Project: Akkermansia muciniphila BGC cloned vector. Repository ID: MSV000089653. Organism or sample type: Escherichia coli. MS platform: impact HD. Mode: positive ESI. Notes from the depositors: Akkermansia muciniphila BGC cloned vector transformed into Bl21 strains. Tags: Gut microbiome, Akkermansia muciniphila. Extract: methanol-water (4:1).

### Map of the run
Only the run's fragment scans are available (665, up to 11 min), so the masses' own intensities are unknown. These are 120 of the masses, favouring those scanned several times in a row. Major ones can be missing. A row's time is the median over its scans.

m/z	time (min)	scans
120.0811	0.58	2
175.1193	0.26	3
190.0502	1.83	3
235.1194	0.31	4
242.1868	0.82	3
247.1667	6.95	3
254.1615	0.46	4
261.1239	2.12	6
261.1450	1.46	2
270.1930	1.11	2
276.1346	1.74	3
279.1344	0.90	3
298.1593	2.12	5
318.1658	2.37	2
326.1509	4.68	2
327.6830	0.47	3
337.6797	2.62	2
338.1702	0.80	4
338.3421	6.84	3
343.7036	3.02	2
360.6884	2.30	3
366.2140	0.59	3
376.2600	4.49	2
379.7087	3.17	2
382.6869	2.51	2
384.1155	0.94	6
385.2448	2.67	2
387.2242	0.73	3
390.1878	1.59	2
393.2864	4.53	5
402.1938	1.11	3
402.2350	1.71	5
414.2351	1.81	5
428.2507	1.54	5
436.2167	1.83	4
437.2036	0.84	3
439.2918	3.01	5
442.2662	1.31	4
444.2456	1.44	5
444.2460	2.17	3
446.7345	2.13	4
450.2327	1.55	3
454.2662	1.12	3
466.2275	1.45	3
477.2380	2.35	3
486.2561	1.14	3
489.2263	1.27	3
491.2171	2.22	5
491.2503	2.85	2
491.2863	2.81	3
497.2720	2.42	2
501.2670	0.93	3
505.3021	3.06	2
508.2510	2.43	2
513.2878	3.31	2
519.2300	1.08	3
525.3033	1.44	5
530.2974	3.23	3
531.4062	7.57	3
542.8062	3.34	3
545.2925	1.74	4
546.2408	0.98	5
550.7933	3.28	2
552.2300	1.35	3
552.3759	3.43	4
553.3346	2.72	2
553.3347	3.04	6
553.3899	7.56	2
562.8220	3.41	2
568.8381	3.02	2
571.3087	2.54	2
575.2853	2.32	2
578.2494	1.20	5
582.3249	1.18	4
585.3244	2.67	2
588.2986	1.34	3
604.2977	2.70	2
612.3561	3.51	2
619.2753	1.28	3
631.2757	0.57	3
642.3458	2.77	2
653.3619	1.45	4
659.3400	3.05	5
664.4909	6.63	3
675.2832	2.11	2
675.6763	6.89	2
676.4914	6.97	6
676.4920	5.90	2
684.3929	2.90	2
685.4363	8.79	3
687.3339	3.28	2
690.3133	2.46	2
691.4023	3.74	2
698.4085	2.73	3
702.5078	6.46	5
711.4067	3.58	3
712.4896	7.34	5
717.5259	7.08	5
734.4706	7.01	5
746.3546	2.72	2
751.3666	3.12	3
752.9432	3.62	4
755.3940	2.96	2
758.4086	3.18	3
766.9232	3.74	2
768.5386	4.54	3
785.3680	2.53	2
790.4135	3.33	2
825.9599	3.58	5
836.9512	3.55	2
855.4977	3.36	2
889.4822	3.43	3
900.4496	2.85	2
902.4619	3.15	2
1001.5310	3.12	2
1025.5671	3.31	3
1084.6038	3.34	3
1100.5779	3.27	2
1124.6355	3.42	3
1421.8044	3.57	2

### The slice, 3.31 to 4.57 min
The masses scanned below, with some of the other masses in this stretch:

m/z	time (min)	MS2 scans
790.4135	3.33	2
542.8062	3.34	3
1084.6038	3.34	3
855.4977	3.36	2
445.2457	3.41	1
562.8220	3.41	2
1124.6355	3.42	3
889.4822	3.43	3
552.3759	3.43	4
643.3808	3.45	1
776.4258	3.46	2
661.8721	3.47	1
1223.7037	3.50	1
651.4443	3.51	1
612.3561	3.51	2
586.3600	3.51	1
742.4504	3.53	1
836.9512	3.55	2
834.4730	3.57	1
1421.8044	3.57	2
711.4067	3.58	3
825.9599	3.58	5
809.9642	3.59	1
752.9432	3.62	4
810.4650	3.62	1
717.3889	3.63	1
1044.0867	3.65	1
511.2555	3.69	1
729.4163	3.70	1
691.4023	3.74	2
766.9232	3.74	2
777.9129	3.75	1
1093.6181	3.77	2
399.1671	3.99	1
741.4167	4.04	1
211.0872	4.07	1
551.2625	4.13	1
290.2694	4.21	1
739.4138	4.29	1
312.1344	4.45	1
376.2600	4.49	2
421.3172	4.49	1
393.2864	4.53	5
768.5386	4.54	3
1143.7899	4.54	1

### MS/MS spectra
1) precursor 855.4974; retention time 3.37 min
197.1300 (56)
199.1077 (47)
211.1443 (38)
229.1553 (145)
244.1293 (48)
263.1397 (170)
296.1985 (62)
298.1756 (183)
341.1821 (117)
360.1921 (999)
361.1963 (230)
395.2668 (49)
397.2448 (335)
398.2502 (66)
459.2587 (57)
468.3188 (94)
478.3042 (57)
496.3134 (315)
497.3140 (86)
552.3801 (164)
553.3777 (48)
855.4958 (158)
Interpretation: Tentatively CC(C)C(NC(=O)C(NC(=O)C1CCCN1C(=O)C(N)C(C)O)C(C)C)C(=O)NC(C(=O)N1CCCC1C(=O)N1CCCC1C(=O)NC(Cc1ccccc1)C(=O)O)C(C)C or a related isomer (C43H66N8O10, [M+H]+).
Fragment ions:
855.4958 C43H67N8O10+ precursor
459.2587 C19H35N6O7+
296.1985 C15H26N3O3+
263.1397 C14H19N2O3+
244.1293 C10H18N3O4+
229.1553 C11H21N2O3+
199.1077 C9H15N2O3+
197.1300 C10H17N2O2+

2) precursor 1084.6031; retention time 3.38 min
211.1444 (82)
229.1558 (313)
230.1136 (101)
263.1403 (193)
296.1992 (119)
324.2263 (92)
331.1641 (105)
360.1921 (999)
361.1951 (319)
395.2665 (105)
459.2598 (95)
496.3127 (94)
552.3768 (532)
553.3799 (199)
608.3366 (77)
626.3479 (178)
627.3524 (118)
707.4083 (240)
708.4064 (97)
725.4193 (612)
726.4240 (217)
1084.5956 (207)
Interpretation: Tentatively CC(C)C(NC(=O)C(NC(=O)C1CCCN1C(=O)C(NC(=O)C(CCC(N)=O)NC(=O)C(N)C(C)O)C(C)O)C(C)C)C(=O)NC(C(=O)N1CCCC1C(=O)N1CCCC1C(=O)NC(Cc1ccccc1)C(=O)O)C(C)C or a related isomer (C52H81N11O14, [M+H]+). Class: Carboxylic acids and derivatives. This scan alone may not settle the call.
Fragment ions:
1084.5956 C52H82N11O14+ precursor
360.1921 C19H26N3O4+
331.1641 C14H19N8O2+
263.1403 C14H19N2O3+
230.1136 C9H16N3O4+
229.1558 C11H21N2O3+
211.1444 C11H19N2O2+
Structure candidates for C52H81N11O14 [M+H]+, most likely first:
CC(C)C(NC(=O)C(NC(=O)C1CCCN1C(=O)C(NC(=O)C(CCC(N)=O)NC(=O)C(N)C(C)O)C(C)O)C(C)C)C(=O)NC(C(=O)N1CCCC1C(=O)N1CCCC1C(=O)NC(Cc1ccccc1)C(=O)O)C(C)C (11%)
none of these (89%)

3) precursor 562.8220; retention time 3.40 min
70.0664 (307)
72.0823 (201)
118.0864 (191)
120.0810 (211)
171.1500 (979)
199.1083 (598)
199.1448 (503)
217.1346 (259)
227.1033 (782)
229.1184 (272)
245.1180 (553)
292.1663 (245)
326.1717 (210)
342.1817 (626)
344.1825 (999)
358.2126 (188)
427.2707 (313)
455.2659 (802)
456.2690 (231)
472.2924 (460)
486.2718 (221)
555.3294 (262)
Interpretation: Small ions: 171.1500 C9H19N2O+, 120.0810 C8H10N+, 118.0864 C5H12NO2+.

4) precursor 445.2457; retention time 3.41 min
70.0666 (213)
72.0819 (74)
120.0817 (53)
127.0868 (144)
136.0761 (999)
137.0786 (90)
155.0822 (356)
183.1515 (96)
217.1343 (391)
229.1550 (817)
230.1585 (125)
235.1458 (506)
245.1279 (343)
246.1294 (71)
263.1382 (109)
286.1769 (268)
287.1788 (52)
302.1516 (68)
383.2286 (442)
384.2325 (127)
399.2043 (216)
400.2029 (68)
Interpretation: Mass differences fit C2H6O to 399.2043. Small ions: 155.0822 C7H11N2O2+, 136.0761 C8H10NO+, 127.0868 C6H11N2O+, 120.0817 C8H10N+.

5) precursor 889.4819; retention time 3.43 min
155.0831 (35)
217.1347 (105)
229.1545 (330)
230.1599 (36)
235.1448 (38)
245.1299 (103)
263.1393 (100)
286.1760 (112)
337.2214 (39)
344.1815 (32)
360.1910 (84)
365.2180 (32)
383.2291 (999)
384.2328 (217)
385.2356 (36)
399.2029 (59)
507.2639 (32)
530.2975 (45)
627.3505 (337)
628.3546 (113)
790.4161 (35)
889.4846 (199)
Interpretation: Tentatively CCC(C)C(NC(=O)C1CCCN1C(=O)CNC(=O)C1CCCN1C(=O)C(Cc1ccccc1)NC(=O)C1CCCN1C(=O)C(Cc1ccc(O)cc1)NC(=O)C(N)C(C)C)C(=O)O or a related isomer (C46H64N8O10, [M+H]+).
Fragment ions:
889.4846 C46H65N8O10+ precursor
286.1760 C11H22N6O3+•
263.1393 C14H19N2O3+
245.1299 C14H17N2O2+
217.1347 C13H17N2O+
Structure candidates for C46H64N8O10 [M+H]+, most likely first:
CCC(C)C(NC(=O)C1CCCN1C(=O)CNC(=O)C1CCCN1C(=O)C(Cc1ccccc1)NC(=O)C1CCCN1C(=O)C(Cc1ccc(O)cc1)NC(=O)C(N)C(C)C)C(=O)O (38%)
none of these (62%)

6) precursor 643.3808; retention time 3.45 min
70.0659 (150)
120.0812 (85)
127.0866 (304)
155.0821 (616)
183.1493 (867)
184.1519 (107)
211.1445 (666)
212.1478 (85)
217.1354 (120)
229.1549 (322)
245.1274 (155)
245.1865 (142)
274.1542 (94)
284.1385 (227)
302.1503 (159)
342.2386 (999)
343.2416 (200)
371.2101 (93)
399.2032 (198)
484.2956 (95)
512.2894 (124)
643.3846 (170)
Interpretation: C33H51N6O7+; most likely C33H50N6O7 as [M+H]+. No structure assigned.
Fragment ions:
643.3846 C33H51N6O7+ precursor
512.2894 C27H38N5O5+
399.2032 C21H27N4O4+
371.2101 C20H27N4O3+
342.2386 C15H30N6O3+•
302.1503 C16H20N3O3+
245.1865 C12H25N2O3+
229.1549 C11H21N2O3+
211.1445 C11H19N2O2+
183.1493 C10H19N2O+
155.0821 C7H11N2O2+
127.0866 C6H11N2O+
120.0812 C8H10N+
70.0659 C4H8N+
Structure candidates for C33H50N6O7 [M+H]+, most likely first:
CCC(C)C(NC(=O)C(NC(=O)C1CCCN1C(=O)C(Cc1ccccc1)NC(=O)C1CCCN1C(=O)CN)C(C)CC)C(=O)O (9%)
CCC(C)C(NC(=O)C1CCCN1C(=O)C(Cc1ccccc1)NC(=O)C1CCCN1C(=O)CN)C(=O)NC(CC(C)C)C(=O)O (3%)
none of these (88%)

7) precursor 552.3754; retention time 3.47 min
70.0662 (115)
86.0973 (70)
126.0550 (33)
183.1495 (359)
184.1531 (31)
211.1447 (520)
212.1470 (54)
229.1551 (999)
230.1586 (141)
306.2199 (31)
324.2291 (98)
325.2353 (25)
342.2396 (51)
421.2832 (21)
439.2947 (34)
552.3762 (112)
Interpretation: C28H50N5O6+; most likely C28H49N5O6 as [M+H]+. No structure assigned.
Fragment ions:
552.3762 C28H50N5O6+ precursor
342.2396 C17H32N3O4+
324.2291 C17H30N3O3+
229.1551 C11H21N2O3+
211.1447 C11H19N2O2+
183.1495 C10H19N2O+
86.0973 C5H12N+
70.0662 C4H8N+
Structure candidates for C28H49N5O6 [M+H]+, most likely first:
CC(C)CC(N)C(=O)N1CCCC1C(=O)NC(CC(C)C)C(=O)N1CCCC1C(=O)NC(CC(C)C)C(=O)O (33%)
CCC(C)C(N)C(=O)N1CCCC1C(=O)NC(C(=O)N1CCCC1C(=O)NC(C(=O)O)C(C)CC)C(C)CC (in silico) (10%)
none of these (57%)

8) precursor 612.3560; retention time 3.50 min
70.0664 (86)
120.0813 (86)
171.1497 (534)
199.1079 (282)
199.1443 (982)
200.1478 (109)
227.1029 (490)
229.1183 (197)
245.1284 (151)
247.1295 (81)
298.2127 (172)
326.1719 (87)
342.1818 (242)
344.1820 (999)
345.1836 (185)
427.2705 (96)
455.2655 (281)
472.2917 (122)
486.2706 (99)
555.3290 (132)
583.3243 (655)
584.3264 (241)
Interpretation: Small ions: 171.1497 C9H19N2O+, 120.0813 C8H10N+.

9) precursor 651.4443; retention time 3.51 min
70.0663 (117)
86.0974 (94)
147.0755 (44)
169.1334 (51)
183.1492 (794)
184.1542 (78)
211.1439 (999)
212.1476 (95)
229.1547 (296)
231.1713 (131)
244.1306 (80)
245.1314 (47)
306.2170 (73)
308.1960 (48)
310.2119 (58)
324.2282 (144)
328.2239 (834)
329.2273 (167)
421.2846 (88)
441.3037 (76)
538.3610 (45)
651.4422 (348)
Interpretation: C33H59N6O7+; most likely C33H58N6O7 as [M+H]+. No structure assigned.
Fragment ions:
651.4422 C33H59N6O7+ precursor
538.3610 C27H48N5O6+
441.3037 C17H41N6O7+
328.2239 C16H30N3O4+
244.1306 C10H18N3O4+
231.1713 C11H23N2O3+
229.1547 C11H21N2O3+
183.1492 C10H19N2O+
169.1334 C9H17N2O+
86.0974 C5H12N+
70.0663 C4H8N+

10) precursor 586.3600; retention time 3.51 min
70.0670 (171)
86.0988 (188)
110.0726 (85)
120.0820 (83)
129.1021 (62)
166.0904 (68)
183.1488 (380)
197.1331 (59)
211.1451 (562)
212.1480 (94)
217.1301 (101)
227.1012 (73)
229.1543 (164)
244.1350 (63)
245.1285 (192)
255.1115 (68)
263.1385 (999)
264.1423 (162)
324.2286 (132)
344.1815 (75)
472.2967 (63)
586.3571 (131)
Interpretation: C31H48N5O6+; most likely C31H47N5O6 as [M+H]+. No structure assigned.
Fragment ions:
586.3571 C31H48N5O6+ precursor
472.2967 C30H38N3O2+
324.2286 C17H30N3O3+
263.1385 C12H17N5O2+•
245.1285 C14H17N2O2+
244.1350 C15H18NO2+
217.1301 C8H17N4O3+
211.1451 C11H19N2O2+
197.1331 C15H17+
129.1021 C6H13N2O+
120.0820 C8H10N+
Structure candidates for C31H47N5O6 [M+H]+, most likely first:
CC(C)CC(N)C(=O)N1CCCC1C(=O)NC(CC(C)C)C(=O)N1CCCC1C(=O)NC(Cc1ccccc1)C(=O)O (27%)
CCC(C)C(NC(=O)C1CCCN1C(=O)C(N)CC(C)C)C(=O)N1CCCC1C(=O)NC(Cc1ccccc1)C(=O)O (in silico) (6%)
CCC(C)C(N)C(=O)N1CCCC1C(=O)NC(CC(C)C)C(=O)N1CCCC1C(=O)NC(Cc1ccccc1)C(=O)O (in silico) (3%)
none of these (64%)

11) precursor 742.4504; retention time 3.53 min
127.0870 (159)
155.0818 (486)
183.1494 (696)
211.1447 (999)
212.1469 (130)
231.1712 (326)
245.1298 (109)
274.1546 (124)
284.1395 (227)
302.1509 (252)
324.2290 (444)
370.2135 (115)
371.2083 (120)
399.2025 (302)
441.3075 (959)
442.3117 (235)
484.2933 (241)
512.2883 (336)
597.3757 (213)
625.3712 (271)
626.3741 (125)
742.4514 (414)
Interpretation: Tentatively CCC(C)C(NC(=O)C(NC(=O)C1CCCN1C(=O)C(Cc1ccccc1)NC(=O)C1CCCN1C(=O)CN)C(C)CC)C(=O)NC(C(=O)O)C(C)C or a related isomer (C38H59N7O8, [M+H]+).
Fragment ions:
742.4514 C38H60N7O8+ precursor
625.3712 C33H49N6O6+
512.2883 C27H38N5O5+
399.2025 C20H31O8+
370.2135 C21H28N3O3+
324.2290 C17H30N3O3+
302.1509 C16H20N3O3+
284.1395 C16H18N3O2+
274.1546 C13H18N6O+•
245.1298 C14H17N2O2+
231.1712 C11H23N2O3+
211.1447 C11H19N2O2+
183.1494 C10H19N2O+
155.0818 C7H11N2O2+
127.0870 C6H11N2O+
Structure candidates for C38H59N7O8 [M+H]+, most likely first:
CCC(C)C(NC(=O)C(NC(=O)C1CCCN1C(=O)C(Cc1ccccc1)NC(=O)C1CCCN1C(=O)CN)C(C)CC)C(=O)NC(C(=O)O)C(C)C (42%)
CCC(C)C(NC(=O)C1CCCN1C(=O)C(Cc1ccccc1)NC(=O)C1CCCN1C(=O)CN)C(=O)NC(CC(C)C)C(=O)NC(C(=O)O)C(C)C (12%)
none of these (46%)

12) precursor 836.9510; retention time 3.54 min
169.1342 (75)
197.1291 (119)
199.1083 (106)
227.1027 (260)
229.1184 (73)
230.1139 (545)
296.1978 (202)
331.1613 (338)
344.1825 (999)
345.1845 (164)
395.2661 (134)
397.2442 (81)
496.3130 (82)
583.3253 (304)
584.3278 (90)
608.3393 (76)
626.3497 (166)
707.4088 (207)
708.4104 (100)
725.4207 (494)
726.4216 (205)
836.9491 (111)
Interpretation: Small ions: 169.1342 C9H17N2O+.

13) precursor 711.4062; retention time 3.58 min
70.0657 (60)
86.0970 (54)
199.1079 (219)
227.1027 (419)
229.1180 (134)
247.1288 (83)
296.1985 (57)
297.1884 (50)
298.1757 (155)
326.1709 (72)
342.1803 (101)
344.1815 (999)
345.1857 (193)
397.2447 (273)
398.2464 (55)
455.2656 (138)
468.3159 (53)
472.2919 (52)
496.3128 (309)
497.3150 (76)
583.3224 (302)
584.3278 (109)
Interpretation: Small ions: 86.0970 C5H12N+, 70.0657 C4H8N+.

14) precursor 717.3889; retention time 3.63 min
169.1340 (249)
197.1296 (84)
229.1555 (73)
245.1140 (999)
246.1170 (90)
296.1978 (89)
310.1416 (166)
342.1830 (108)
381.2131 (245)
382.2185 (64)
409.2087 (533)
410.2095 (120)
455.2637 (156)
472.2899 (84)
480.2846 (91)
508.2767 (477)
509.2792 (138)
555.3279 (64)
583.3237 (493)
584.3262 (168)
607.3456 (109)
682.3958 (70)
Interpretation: Small ions: 169.1340 C9H17N2O+.

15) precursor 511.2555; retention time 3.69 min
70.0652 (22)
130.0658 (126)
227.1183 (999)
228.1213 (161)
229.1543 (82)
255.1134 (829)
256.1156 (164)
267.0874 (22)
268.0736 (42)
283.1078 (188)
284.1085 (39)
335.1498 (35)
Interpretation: C27H35N4O6+; most likely C27H34N4O6 as [M+H]+. No structure assigned.
Fragment ions:
283.1078 C16H15N2O3+
255.1134 C15H15N2O2+
227.1183 C14H15N2O+
130.0658 C9H8N+

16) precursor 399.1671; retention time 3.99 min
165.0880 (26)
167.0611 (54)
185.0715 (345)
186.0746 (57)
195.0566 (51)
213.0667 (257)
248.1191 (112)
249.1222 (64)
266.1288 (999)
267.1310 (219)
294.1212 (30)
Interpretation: C20H23N4O5+; most likely C20H22N4O5 as [M+H]+. No structure assigned.
Fragment ions:
266.1288 C16H16N3O+
248.1191 C16H14N3+
213.0667 C12H9N2O2+
195.0566 C12H7N2O+
185.0715 C11H9N2O+
167.0611 C11H7N2+
Structure candidates for C20H22N4O5 [M+H]+, most likely first:
CC(C)C(NC(=O)c1cc2c(cn1)[nH]c1ccccc12)C(=O)NC(CO)C(=O)O (in silico) (21%)
none of these (79%)

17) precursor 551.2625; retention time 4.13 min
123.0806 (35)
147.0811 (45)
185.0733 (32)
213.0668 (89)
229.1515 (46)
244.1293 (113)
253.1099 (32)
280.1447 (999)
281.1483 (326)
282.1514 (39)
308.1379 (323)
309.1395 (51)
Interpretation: C28H35N6O6+; most likely C28H34N6O6 as [M+H]+. No structure assigned.
Fragment ions:
308.1379 C15H20N2O5+•
280.1447 C17H18N3O+
244.1293 C10H18N3O4+
213.0668 C12H9N2O2+
147.0811 C10H11O+

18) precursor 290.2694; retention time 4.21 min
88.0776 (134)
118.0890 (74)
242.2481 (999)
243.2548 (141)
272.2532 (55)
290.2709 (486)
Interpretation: Best ion formula, uncertain: C16H36NO3+. This spectrum alone may not be enough to confirm it.
Fragment ions:
290.2709 C16H36NO3+ precursor
242.2481 C15H32NO+
Structure candidates for C16H36NO3 [M]+, most likely first:
dodecyl-hydroxy-bis(2-hydroxyethyl)azanium, CCCCCCCCCCCC[N+](O)(CCO)CCO (27%)
none of these (73%)

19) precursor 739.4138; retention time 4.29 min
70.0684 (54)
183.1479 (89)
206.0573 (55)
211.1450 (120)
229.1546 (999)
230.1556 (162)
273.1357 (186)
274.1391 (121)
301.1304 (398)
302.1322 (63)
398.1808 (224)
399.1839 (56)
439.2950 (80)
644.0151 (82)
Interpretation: C37H55N8O8+; most likely C37H54N8O8 as [M+H]+. No structure assigned. Class: Carboxylic acids and derivatives.
Fragment ions:
439.2950 C23H35N8O+
398.1808 C15H24N7O6+
274.1391 C9H18N6O4+•
273.1357 C14H17N4O2+
211.1450 C11H19N2O2+
206.0573 C9H8N3O3+

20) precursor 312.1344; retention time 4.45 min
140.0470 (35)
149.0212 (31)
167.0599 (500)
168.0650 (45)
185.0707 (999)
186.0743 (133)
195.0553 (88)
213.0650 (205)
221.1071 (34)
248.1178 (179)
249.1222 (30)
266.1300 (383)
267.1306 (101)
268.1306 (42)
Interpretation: C17H18N3O3+; most likely C17H17N3O3 as [M+H]+. No structure assigned. This scan alone may not settle the call.
Fragment ions:
266.1300 C16H16N3O+
195.0553 C12H7N2O+
185.0707 C11H9N2O+
Structure candidates for C17H17N3O3 [M+H]+, most likely first:
CC(C)C(NC(=O)c1cc2c(cn1)[nH]c1ccccc12)C(=O)O (28%)
CC(C)C(NC(=O)c1nccc2c1[nH]c1ccccc12)C(=O)O (in silico) (8%)
none of these (64%)

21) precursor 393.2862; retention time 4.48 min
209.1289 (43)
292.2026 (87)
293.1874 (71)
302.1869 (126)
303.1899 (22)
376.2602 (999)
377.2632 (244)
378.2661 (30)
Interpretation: [M+NH4]+ of C21H33N3O3; best candidate, uncertain: CC(C)(C)C(=O)Nc1cc(NC(=O)C(C)(C)C)cc(NC(=O)C(C)(C)C)c1. Class: Benzene and substituted derivatives.
Fragment ions:
376.2602 C21H34N3O3+
293.1874 C16H25N2O3+
292.2026 C16H26N3O2+
209.1289 C11H17N2O2+
Structure candidates for C21H33N3O3 [M+NH4]+, most likely first:
CC(C)(C)C(=O)Nc1cc(NC(=O)C(C)(C)C)cc(NC(=O)C(C)(C)C)c1 (67%)
N-[3,5-bis(2-methylbutanoylamino)phenyl]-2-methylbutanamide, CCC(C)C(=O)Nc1cc(NC(=O)C(C)CC)cc(NC(=O)C(C)CC)c1 (5%)
none of these (28%)

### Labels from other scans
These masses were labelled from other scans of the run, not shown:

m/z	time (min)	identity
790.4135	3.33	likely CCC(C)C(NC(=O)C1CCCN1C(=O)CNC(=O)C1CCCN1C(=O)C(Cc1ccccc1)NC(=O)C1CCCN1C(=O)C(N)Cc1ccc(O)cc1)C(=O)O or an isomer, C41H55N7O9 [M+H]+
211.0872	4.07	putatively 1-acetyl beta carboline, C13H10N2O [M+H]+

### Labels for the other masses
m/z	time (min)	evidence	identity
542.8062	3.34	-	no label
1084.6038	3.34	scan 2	tentatively CC(C)C(NC(=O)C(NC(=O)C1CCCN1C(=O)C(NC(=O)C(CCC(N)=O)NC(=O)C(N)C(C)O)C(C)O)C(C)C)C(=O)NC(C(=O)N1CCCC1C(=O)N1CCCC1C(=O)NC(Cc1ccccc1)C(=O)O)C(C)C or an isomer, C52H81N11O14 [M+H]+
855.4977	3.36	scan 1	tentatively CC(C)C(NC(=O)C(NC(=O)C1CCCN1C(=O)C(N)C(C)O)C(C)C)C(=O)NC(C(=O)N1CCCC1C(=O)N1CCCC1C(=O)NC(Cc1ccccc1)C(=O)O)C(C)C or an isomer, C43H66N8O10 [M+H]+
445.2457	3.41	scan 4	no label
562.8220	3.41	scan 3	no label
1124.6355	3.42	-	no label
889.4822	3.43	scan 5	tentatively CCC(C)C(NC(=O)C1CCCN1C(=O)CNC(=O)C1CCCN1C(=O)C(Cc1ccccc1)NC(=O)C1CCCN1C(=O)C(Cc1ccc(O)cc1)NC(=O)C(N)C(C)C)C(=O)O or an isomer, C46H64N8O10 [M+H]+
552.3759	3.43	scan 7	probably C28H49N5O6 [M+H]+
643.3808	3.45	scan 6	probably C33H50N6O7 [M+H]+
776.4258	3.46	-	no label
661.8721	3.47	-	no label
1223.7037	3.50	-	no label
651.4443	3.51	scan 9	probably C33H58N6O7 [M+H]+
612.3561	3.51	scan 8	no label
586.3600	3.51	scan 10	probably C31H47N5O6 [M+H]+
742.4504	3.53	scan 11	tentatively CCC(C)C(NC(=O)C(NC(=O)C1CCCN1C(=O)C(Cc1ccccc1)NC(=O)C1CCCN1C(=O)CN)C(C)CC)C(=O)NC(C(=O)O)C(C)C or an isomer, C38H59N7O8 [M+H]+
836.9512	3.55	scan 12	no label
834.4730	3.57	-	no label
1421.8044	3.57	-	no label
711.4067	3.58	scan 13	no label
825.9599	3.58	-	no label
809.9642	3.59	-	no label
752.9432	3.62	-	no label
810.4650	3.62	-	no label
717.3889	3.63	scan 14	no label
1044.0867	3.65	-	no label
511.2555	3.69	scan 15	probably C27H34N4O6 [M+H]+
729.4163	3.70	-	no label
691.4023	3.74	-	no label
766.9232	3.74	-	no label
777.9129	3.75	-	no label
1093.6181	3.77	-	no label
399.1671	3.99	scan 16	probably C20H22N4O5 [M+H]+
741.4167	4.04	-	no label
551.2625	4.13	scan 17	probably C28H34N6O6 [M+H]+
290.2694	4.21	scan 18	tentatively C16H36NO3+
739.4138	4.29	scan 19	probably C37H54N8O8 [M+H]+
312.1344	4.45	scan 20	probably C17H17N3O3 [M+H]+
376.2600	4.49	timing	probably [M+H]+ of the molecule that gives 393.2864 (C21H33N3O3), usually a lab contaminant
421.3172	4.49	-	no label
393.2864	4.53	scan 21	tentatively CC(C)(C)C(=O)Nc1cc(NC(=O)C(C)(C)C)cc(NC(=O)C(C)(C)C)c1, C21H33N3O3 [M+NH4]+, usually a lab contaminant
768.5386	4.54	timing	probably [2M+NH4]+ of the molecule that gives 393.2864 (C21H33N3O3), usually a lab contaminant
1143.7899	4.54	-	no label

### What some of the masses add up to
- At 4.53 min, 3 masses probably come from one molecule, tentatively CC(C)(C)C(=O)Nc1cc(NC(=O)C(C)(C)C)cc(NC(=O)C(C)(C)C)c1 (C21H33N3O3), usually a lab contaminant: 393.2864 [M+NH4]+, 376.2600 [M+H]+ and 768.5386 [2M+NH4]+.